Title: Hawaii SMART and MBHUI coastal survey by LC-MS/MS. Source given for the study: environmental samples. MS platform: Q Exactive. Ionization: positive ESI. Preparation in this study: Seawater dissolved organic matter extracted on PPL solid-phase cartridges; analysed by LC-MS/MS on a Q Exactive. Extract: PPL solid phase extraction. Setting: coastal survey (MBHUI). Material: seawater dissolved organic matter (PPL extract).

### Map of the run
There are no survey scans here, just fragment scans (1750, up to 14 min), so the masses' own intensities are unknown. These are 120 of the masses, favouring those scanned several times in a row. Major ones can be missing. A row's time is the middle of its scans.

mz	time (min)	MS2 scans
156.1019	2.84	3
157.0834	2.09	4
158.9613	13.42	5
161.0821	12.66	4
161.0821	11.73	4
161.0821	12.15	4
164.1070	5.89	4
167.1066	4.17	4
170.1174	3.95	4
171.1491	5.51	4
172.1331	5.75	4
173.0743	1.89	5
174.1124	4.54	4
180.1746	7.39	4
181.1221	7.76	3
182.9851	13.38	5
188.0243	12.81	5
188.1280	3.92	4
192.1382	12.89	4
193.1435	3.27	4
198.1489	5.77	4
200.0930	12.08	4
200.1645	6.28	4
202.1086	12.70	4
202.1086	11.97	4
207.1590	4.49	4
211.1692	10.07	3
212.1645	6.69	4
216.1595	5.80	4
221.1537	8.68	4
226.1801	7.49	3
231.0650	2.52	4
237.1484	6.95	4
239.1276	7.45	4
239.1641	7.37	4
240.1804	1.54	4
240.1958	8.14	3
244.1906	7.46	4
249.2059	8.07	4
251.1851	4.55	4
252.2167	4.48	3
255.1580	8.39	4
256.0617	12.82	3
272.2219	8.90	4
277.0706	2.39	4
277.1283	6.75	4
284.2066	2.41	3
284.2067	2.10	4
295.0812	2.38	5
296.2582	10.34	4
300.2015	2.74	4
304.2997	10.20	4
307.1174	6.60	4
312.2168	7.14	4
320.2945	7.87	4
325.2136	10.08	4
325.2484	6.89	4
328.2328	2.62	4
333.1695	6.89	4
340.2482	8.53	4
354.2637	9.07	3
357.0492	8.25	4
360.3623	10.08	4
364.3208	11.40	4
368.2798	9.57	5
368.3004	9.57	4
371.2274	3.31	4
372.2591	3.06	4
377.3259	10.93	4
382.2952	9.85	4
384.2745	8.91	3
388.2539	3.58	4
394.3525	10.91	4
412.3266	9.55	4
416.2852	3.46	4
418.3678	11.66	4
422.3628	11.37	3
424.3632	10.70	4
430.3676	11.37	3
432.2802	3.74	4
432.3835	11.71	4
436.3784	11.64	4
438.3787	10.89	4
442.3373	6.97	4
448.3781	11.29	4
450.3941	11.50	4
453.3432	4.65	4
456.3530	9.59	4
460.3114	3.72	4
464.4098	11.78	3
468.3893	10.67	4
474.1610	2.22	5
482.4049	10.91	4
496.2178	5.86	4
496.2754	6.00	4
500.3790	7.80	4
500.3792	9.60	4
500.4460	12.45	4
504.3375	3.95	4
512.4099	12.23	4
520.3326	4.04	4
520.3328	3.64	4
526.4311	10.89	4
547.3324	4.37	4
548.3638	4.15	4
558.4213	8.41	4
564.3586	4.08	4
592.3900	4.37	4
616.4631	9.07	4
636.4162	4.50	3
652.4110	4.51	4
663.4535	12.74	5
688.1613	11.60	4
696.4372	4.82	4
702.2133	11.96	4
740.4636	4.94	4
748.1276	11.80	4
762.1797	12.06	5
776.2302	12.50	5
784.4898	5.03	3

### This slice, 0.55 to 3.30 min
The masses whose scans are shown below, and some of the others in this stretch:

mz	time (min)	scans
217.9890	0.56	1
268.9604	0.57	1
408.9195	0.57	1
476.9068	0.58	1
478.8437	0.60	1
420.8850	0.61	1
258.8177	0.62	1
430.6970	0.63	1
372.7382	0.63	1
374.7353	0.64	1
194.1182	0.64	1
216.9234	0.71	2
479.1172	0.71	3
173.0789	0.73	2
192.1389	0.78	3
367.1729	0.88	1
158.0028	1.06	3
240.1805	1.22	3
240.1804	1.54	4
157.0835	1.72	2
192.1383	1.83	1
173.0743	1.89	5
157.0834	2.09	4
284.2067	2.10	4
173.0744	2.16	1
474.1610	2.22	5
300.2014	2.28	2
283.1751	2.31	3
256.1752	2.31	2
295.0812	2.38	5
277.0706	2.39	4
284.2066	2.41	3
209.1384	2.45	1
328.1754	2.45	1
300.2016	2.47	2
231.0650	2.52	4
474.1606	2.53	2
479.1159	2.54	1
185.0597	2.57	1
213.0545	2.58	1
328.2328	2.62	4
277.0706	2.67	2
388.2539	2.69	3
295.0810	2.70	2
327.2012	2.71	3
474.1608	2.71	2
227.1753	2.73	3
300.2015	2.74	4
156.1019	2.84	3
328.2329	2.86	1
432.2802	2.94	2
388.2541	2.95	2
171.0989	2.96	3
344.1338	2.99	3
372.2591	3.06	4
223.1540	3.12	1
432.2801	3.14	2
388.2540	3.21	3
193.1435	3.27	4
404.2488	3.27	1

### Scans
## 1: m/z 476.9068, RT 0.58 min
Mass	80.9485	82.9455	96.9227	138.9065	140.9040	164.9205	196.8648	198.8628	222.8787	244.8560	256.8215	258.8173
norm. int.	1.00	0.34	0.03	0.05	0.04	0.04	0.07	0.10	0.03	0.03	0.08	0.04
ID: Reads as inorganic or metal-containing ion.

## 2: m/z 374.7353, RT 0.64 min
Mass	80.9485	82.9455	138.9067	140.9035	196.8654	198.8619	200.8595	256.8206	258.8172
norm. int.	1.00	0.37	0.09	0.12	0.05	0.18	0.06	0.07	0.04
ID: Reads as inorganic or metal-containing ion.

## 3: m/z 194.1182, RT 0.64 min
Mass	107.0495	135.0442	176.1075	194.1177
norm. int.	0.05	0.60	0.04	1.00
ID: Ion formula C11H16NO2+; adduct and structure open.
Fragment ions: 194.1177 = C11H16NO2+ precursor | 176.1075 = C11H14NO+ | 135.0442 = C8H7O2+ | 107.0495 = C7H7O+

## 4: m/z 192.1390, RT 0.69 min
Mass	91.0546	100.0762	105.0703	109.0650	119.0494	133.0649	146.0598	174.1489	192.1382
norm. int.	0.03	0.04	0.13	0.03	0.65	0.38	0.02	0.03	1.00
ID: Ion formula C12H18NO+; adduct and structure open.
Fragment ions: 192.1382 = C12H18NO+ precursor | 133.0649 = C9H9O+ | 119.0494 = C8H7O+ | 109.0650 = C7H9O+ | 105.0703 = C8H9+ | 100.0762 = C5H10NO+ | 91.0546 = C7H7+

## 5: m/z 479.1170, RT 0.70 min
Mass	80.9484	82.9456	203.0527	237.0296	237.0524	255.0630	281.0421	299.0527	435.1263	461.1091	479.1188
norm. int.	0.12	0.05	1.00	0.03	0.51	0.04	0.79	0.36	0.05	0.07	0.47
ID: Likely formula C20H24O12 ([M+Na]+, ion C20H24NaO12+). Class: Prenol lipids.
Possible structures for C20H24O12 [M+Na]+ (probability): 15-Demethylplumieride, CC(O)C1=CC2(C=CC3C(C(=O)O)=COC(OC4OC(CO)C(O)C(O)C4O)C32)OC1=O 0.62 | other 0.38
Fragment ions: 479.1188 = C20H24NaO12+ precursor | 435.1263 = C19H24NaO10+ | 299.0527 = C14H12NaO6+ | 281.0421 = C14H10NaO5+ | 255.0630 = C13H12NaO4+ | 237.0524 = C13H10NaO3+ | 203.0527 = C6H12NaO6+

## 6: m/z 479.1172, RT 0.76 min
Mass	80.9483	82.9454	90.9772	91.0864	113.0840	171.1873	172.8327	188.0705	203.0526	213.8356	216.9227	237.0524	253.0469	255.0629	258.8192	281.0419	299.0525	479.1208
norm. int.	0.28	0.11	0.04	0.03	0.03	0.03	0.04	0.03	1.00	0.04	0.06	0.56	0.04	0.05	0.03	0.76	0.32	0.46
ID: Likely formula C20H24O12 ([M+Na]+, ion C20H24NaO12+).
Possible structures for C20H24O12 [M+Na]+ (probability): 15-Demethylplumieride, CC(O)C1=CC2(C=CC3C(C(=O)O)=COC(OC4OC(CO)C(O)C(O)C4O)C32)OC1=O 0.61 | other 0.39
Fragment ions: 479.1208 = C20H24NaO12+ precursor | 299.0525 = C14H12NaO6+ | 281.0419 = C14H10NaO5+ | 255.0629 = C13H12NaO4+ | 237.0524 = C13H10NaO3+ | 203.0526 = C6H12NaO6+

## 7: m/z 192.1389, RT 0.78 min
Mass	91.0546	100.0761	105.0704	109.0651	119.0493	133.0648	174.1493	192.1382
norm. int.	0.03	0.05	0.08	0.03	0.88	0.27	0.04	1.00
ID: C12H17NO, seen as [M+H]+. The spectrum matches DEET, CCN(CC)C(=O)c1cccc(C)c1 (MSI level 2).
Fragment ions: 192.1382 = C12H18NO+ precursor | 133.0648 = C9H9O+ | 119.0493 = C8H7O+ from *C(=O)c1cccc(C)c1 | 109.0651 = C7H9O+ | 105.0704 = C8H9+ | 100.0761 = C5H10NO+ from *C(=O)N(CC)CC | 91.0546 = C7H7+ from *c1cccc(C)c1

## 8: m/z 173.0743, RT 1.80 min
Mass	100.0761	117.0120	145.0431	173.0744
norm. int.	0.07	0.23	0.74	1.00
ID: Ion formula C7H13N2OS+; adduct and structure open.
Fragment ions: 173.0744 = C7H13N2OS+ precursor | 145.0431 = C5H9N2OS+ | 117.0120 = C3H5N2OS+ | 100.0761 = C5H10NO+

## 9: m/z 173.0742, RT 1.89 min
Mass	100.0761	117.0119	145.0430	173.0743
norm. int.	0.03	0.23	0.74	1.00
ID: Likely formula C7H12N2OS ([M+H]+, ion C7H13N2OS+).
Fragment ions: 173.0743 = C7H13N2OS+ precursor | 145.0430 = C5H9N2OS+ | 117.0119 = C3H5N2OS+ | 100.0761 = C5H10NO+

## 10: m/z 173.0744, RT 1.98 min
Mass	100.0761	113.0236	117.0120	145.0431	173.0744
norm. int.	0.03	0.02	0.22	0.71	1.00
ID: Likely formula C7H12N2OS ([M+H]+, ion C7H13N2OS+).
Fragment ions: 173.0744 = C7H13N2OS+ precursor | 145.0431 = C5H9N2OS+ | 117.0120 = C3H5N2OS+ | 100.0761 = C5H10NO+

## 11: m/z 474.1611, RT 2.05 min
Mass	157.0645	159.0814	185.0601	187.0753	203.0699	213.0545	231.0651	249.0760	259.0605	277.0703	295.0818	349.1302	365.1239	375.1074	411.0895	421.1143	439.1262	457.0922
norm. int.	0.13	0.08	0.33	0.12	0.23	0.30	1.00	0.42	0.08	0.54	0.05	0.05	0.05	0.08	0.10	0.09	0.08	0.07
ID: Likely formula C20H24O12 ([M+NH4]+, ion C20H28NO12+).
Possible structures for C20H24O12 [M+NH4]+ (probability): 15-Demethylplumieride, CC(O)C1=CC2(C=CC3C(C(=O)O)=COC(OC4OC(CO)C(O)C(O)C4O)C32)OC1=O 0.45 | other 0.55
Fragment ions: 421.1143 = C20H21O10+ | 375.1074 = C19H19O8+ | 365.1239 = C18H21O8+ | 349.1302 = C18H21O7+ | 295.0818 = C14H15O7+ | 259.0605 = C14H11O5+ | 249.0760 = C13H13O5+ | 231.0651 = C13H11O4+ | 213.0545 = C13H9O3+ | 203.0699 = C12H11O3+ | 187.0753 = C12H11O2+ | 185.0601 = C12H9O2+ | 159.0814 = C11H11O+ | 157.0645 = C11H9O+

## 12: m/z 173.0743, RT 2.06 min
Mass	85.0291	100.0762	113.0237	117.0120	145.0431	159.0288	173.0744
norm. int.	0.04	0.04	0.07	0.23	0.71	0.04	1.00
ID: Likely formula C7H12N2OS ([M+H]+, ion C7H13N2OS+).
Fragment ions: 173.0744 = C7H13N2OS+ precursor | 145.0431 = C5H9N2OS+ | 117.0120 = C3H5N2OS+ | 100.0762 = C5H10NO+

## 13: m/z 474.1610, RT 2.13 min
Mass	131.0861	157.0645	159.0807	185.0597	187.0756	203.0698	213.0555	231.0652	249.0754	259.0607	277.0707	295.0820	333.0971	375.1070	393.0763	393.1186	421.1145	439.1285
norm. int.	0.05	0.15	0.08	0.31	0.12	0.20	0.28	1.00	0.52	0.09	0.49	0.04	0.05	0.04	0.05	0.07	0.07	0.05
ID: Likely formula C20H24O12 ([M+NH4]+, ion C20H28NO12+).
Possible structures for C20H24O12 [M+NH4]+ (probability): 15-Demethylplumieride, CC(O)C1=CC2(C=CC3C(C(=O)O)=COC(OC4OC(CO)C(O)C(O)C4O)C32)OC1=O 0.45 | other 0.55
Fragment ions: 421.1145 = C20H21O10+ | 393.1186 = C19H21O9+ | 333.0971 = C17H17O7+ | 295.0820 = C14H15O7+ | 277.0707 = C14H13O6+ | 259.0607 = C14H11O5+ | 231.0652 = C13H11O4+ | 213.0555 = C13H9O3+ | 187.0756 = C12H11O2+ | 185.0597 = C12H9O2+ | 159.0807 = C11H11O+ | 157.0645 = C11H9O+ | 131.0861 = C10H11+

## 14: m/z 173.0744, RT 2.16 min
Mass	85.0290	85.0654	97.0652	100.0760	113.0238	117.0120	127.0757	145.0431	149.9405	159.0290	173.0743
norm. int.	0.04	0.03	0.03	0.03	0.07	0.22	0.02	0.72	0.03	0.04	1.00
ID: Likely formula C7H12N2OS ([M+H]+, ion C7H13N2OS+).
Fragment ions: 173.0743 = C7H13N2OS+ precursor | 145.0431 = C5H9N2OS+ | 117.0120 = C3H5N2OS+ | 85.0654 = C5H9O+

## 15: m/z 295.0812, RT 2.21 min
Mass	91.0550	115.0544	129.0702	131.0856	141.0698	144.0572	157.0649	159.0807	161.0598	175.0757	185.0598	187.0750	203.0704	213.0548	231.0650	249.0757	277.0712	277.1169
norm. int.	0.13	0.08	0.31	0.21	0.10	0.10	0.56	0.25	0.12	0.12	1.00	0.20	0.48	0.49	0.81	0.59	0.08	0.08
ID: Likely formula C14H14O7 ([M+H]+, ion C14H15O7+).
Fragment ions: 277.0712 = C14H13O6+ | 249.0757 = C13H13O5+ | 231.0650 = C13H11O4+ | 213.0548 = C13H9O3+ | 203.0704 = C12H11O3+ | 187.0750 = C12H11O2+ | 185.0598 = C12H9O2+ | 175.0757 = C11H11O2+ | 161.0598 = C10H9O2+ | 159.0807 = C11H11O+ | 157.0649 = C11H9O+ | 141.0698 = C11H9+ | 131.0856 = C10H11+ | 129.0702 = C10H9+ | 115.0544 = C9H7+ | 91.0550 = C7H7+

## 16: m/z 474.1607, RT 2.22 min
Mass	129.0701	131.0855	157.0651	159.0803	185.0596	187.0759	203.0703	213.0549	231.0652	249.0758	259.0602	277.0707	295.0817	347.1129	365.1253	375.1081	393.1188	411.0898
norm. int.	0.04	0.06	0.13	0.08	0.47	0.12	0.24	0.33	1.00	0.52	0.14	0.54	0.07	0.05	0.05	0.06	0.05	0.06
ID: Likely formula C20H24O12 ([M+NH4]+, ion C20H28NO12+).
Possible structures for C20H24O12 [M+NH4]+ (probability): 15-Demethylplumieride, CC(O)C1=CC2(C=CC3C(C(=O)O)=COC(OC4OC(CO)C(O)C(O)C4O)C32)OC1=O 0.45 | other 0.55
Fragment ions: 393.1188 = C19H21O9+ | 375.1081 = C19H19O8+ | 347.1129 = C18H19O7+ | 295.0817 = C14H15O7+ | 277.0707 = C14H13O6+ | 259.0602 = C14H11O5+ | 249.0758 = C13H13O5+ | 231.0652 = C13H11O4+ | 213.0549 = C13H9O3+ | 203.0703 = C12H11O3+ | 187.0759 = C12H11O2+ | 185.0596 = C12H9O2+ | 159.0803 = C11H11O+ | 157.0651 = C11H9O+ | 131.0855 = C10H11+ | 129.0701 = C10H9+

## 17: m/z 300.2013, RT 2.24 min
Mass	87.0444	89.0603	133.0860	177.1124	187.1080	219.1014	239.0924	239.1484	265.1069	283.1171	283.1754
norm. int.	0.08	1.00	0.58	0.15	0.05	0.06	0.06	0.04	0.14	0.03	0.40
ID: [M+NH4]+ of C12H26O7: Hexaethylene glycol, OCCOCCOCCOCCOCCOCCO. Class: Organooxygen compounds.
Possible structures for C12H26O7 [M+NH4]+ (probability): Hexaethylene glycol, OCCOCCOCCOCCOCCOCCO 0.93 | other 0.07
Fragment ions: 283.1754 = C12H27O7+ | 133.0860 = C6H13O3+ from *CCOCCOCCO | 89.0603 = C4H9O2+ from *CCOCCO | 87.0444 = C4H7O2+

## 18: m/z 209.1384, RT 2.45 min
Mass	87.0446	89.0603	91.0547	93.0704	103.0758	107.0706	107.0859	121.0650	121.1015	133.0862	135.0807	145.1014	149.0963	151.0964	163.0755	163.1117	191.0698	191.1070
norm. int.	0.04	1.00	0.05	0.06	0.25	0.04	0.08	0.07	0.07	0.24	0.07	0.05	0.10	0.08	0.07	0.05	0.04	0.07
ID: Likely formula C9H20O5 ([M+H]+, ion C9H21O5+). Class: Organooxygen compounds.
Fragment ions: 151.0964 = C6H15O4+ | 133.0862 = C6H13O3+ | 121.0650 = C8H9O+ | 107.0859 = C8H11+ | 107.0706 = C4H11O3+ | 103.0758 = C5H11O2+ | 93.0704 = C7H9+ | 91.0547 = C7H7+ | 89.0603 = C4H9O2+ | 87.0446 = C4H7O2+

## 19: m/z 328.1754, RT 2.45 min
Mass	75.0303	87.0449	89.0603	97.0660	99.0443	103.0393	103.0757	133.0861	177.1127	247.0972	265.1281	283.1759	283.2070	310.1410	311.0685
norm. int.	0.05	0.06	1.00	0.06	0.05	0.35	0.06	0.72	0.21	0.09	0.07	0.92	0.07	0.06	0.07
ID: Tentative composition C16H26NO6+.
Fragment ions: 247.0972 = C14H15O4+ | 177.1127 = C8H17O4+ | 133.0861 = C6H13O3+ | 103.0757 = C5H11O2+ | 103.0393 = C4H7O3+ | 99.0443 = C5H7O2+ | 97.0660 = C6H9O+ | 89.0603 = C4H9O2+ | 87.0449 = C4H7O2+

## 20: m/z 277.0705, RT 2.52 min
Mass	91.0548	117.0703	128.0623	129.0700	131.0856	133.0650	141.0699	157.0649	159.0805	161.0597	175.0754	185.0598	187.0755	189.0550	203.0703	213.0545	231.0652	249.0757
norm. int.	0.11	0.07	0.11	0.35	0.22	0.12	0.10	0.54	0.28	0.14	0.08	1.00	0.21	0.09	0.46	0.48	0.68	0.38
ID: This mass peaks at the same time as that of scan 15, and together they fit one molecule, C14H14O7, as [M+H]+ there and [M+H-H2O]+ here. So this ion is probably C14H13O6+.
Fragment ions: 249.0757 = C13H13O5+ | 231.0652 = C13H11O4+ | 213.0545 = C13H9O3+ | 203.0703 = C12H11O3+ | 189.0550 = C11H9O3+ | 187.0755 = C12H11O2+ | 185.0598 = C12H9O2+ | 175.0754 = C11H11O2+ | 161.0597 = C10H9O2+ | 159.0805 = C11H11O+ | 157.0649 = C11H9O+ | 141.0699 = C11H9+ | 133.0650 = C9H9O+ | 131.0856 = C10H11+ | 129.0700 = C10H9+ | 128.0623 = C10H8+• | 117.0703 = C9H9+ | 91.0548 = C7H7+

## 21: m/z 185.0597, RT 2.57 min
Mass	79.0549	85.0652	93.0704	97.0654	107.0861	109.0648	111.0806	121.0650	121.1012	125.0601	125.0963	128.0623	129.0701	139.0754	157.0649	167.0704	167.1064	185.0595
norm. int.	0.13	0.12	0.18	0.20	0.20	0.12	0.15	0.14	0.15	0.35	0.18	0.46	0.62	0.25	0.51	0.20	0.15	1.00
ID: Ion formula C12H9O2+; adduct and structure open.

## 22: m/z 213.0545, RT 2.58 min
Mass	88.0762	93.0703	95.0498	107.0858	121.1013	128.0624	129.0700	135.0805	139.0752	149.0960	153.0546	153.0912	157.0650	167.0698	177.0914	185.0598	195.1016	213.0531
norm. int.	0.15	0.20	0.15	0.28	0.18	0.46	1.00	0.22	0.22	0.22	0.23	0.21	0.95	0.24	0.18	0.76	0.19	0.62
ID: Mass differences fit CO to 185.0598. Fragments with one fitting formula: 157.0650 C11H9O+, 135.0805 C9H11O+, 95.0498 C6H7O+, 93.0703 C7H9+, 88.0762 C4H10NO+. No formula scored well. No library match.

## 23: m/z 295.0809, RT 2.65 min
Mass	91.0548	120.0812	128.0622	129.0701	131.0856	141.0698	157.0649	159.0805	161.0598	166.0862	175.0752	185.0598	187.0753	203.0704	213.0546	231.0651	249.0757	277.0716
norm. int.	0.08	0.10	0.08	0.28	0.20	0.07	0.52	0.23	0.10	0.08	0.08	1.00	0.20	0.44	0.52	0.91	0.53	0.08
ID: Mass differences fit CH2O2 to 249.0757, CH2O2 + H2O to 231.0651. Fragments with one fitting formula: 159.0805 C11H11O+, 157.0649 C11H9O+, 131.0856 C10H11+, 129.0701 C10H9+, 120.0812 C8H10N+, 91.0548 C7H7+. No formula scored well. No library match.

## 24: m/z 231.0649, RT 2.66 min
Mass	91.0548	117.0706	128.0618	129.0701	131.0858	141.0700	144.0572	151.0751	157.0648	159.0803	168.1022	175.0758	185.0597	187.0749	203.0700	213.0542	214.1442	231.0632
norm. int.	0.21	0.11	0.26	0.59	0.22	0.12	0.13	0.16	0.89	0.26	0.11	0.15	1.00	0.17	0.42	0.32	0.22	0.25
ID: Mass differences fit H2O to 213.0542, CO to 203.0700, CH2O2 to 185.0597, C2H2O3 to 157.0648. Fragments with one fitting formula: 157.0648 C11H9O+, 141.0700 C11H9+, 131.0858 C10H11+, 129.0701 C10H9+, 117.0706 C9H9+, 91.0548 C7H7+. Commonly read as 91.0548 (benzyl or tropylium), though other structures fit. No formula scored well. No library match.

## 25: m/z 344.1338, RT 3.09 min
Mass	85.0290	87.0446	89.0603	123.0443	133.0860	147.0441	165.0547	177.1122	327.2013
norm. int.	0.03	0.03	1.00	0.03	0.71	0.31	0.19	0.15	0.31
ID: [M+NH4]+ of C15H18O8; probably O=C(O)C=Cc1ccc(OC2OC(CO)C(O)C(O)C2O)cc1 or a near isomer.
Possible structures for C15H18O8 [M+NH4]+ (probability): O=C(O)C=Cc1ccc(OC2OC(CO)C(O)C(O)C2O)cc1 0.37 | O=C(C=Cc1ccccc1O)OC1OC(CO)C(O)C(O)C1O 0.10 | Coumaroyl Hexoside, O=C(C=Cc1ccc(O)cc1)OC1OC(CO)C(O)C(O)C1O 0.06 | other 0.47
Fragment ions: 177.1122 = C8H17O4+ | 165.0547 = C9H9O3+ | 147.0441 = C9H7O2+ | 133.0860 = C6H13O3+ | 89.0603 = C4H9O2+

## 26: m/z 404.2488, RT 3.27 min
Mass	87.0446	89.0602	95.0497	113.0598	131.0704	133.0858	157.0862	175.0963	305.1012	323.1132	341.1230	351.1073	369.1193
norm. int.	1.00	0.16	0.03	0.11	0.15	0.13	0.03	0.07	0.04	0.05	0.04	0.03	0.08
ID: Fragments with one fitting formula: 133.0858 C6H13O3+, 131.0704 C6H11O3+, 113.0598 C6H9O2+, 89.0602 C4H9O2+, 87.0446 C4H7O2+. Commonly read as 89.0602 (polyethylene glycol unit), though other structures fit. No formula scored well. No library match.

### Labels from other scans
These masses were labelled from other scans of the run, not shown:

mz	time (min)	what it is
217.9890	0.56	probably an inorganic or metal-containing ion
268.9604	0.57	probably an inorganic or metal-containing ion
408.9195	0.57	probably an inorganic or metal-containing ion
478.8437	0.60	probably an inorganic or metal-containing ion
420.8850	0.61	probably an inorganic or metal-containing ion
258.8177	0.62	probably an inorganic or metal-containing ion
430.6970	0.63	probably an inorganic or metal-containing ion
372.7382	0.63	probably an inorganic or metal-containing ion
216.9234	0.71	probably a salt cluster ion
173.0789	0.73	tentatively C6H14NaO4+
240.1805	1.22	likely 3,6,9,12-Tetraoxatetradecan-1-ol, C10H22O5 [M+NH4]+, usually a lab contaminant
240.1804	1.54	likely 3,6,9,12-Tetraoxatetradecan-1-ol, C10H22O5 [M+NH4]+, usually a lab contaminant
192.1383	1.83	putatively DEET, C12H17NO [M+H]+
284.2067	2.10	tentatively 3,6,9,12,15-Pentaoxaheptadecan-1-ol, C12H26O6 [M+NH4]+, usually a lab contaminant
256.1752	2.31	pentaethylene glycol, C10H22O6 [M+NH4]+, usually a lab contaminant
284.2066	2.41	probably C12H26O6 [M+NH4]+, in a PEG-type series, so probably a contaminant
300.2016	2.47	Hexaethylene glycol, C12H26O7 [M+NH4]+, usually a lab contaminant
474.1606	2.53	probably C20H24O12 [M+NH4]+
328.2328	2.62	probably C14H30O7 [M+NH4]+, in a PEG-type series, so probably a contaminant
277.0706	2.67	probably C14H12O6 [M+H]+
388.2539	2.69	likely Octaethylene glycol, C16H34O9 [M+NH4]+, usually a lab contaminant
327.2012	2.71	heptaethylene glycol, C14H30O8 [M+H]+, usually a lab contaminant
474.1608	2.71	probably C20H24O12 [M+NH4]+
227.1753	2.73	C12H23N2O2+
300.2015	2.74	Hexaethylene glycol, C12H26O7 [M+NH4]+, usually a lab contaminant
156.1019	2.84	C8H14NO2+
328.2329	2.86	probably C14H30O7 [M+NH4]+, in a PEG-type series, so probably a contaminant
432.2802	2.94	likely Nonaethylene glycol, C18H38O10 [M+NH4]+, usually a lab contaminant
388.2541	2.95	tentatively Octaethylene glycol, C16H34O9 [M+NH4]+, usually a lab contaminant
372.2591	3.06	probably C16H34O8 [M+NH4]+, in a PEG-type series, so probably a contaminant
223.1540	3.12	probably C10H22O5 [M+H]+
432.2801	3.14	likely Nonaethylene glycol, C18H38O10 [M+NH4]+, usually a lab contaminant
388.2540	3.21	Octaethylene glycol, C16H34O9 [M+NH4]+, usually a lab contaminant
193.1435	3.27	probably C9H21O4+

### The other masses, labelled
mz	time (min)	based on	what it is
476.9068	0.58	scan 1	probably an inorganic or metal-containing ion
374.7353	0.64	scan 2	probably an inorganic or metal-containing ion
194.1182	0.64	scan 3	C11H16NO2+
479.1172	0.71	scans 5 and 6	probably C20H24O12 [M+Na]+
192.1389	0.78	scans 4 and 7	putatively DEET, C12H17NO [M+H]+
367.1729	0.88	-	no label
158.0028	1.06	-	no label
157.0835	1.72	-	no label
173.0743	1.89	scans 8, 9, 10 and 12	probably C7H12N2OS [M+H]+
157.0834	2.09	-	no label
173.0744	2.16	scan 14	probably C7H12N2OS [M+H]+
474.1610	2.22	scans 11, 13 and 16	probably C20H24O12 [M+NH4]+
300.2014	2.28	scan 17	Hexaethylene glycol, C12H26O7 [M+NH4]+, usually a lab contaminant
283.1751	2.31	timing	probably [M+H]+ of the molecule that gives 300.2014 (Hexaethylene glycol), usually a lab contaminant
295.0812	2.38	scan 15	probably C14H14O7 [M+H]+
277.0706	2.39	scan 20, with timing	probably [M+H-H2O]+ of the molecule that gives 295.0812 (C14H14O7)
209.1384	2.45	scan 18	probably C9H20O5 [M+H]+
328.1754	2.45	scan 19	tentatively C16H26NO6+
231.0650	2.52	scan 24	no label
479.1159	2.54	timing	probably [M+Na]+ of the molecule that gives 474.1606 (C20H24O12)
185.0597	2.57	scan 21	probably C12H9O2+
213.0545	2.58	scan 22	no label
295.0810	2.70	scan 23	no label
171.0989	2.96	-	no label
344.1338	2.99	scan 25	likely O=C(O)C=Cc1ccc(OC2OC(CO)C(O)C(O)C2O)cc1 or an isomer, C15H18O8 [M+NH4]+
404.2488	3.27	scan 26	no label

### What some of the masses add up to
- At 2.28 min, 2 masses probably come from one molecule, Hexaethylene glycol (C12H26O7), usually a lab contaminant: 300.2014 [M+NH4]+ and 283.1751 [M+H]+.
- At 2.38 min, 2 masses probably come from one molecule, C14H14O7: 295.0812 [M+H]+ and 277.0706 [M+H-H2O]+.
- At 2.53 min, 2 masses probably come from one molecule, C20H24O12: 474.1606 [M+NH4]+ and 479.1159 [M+Na]+.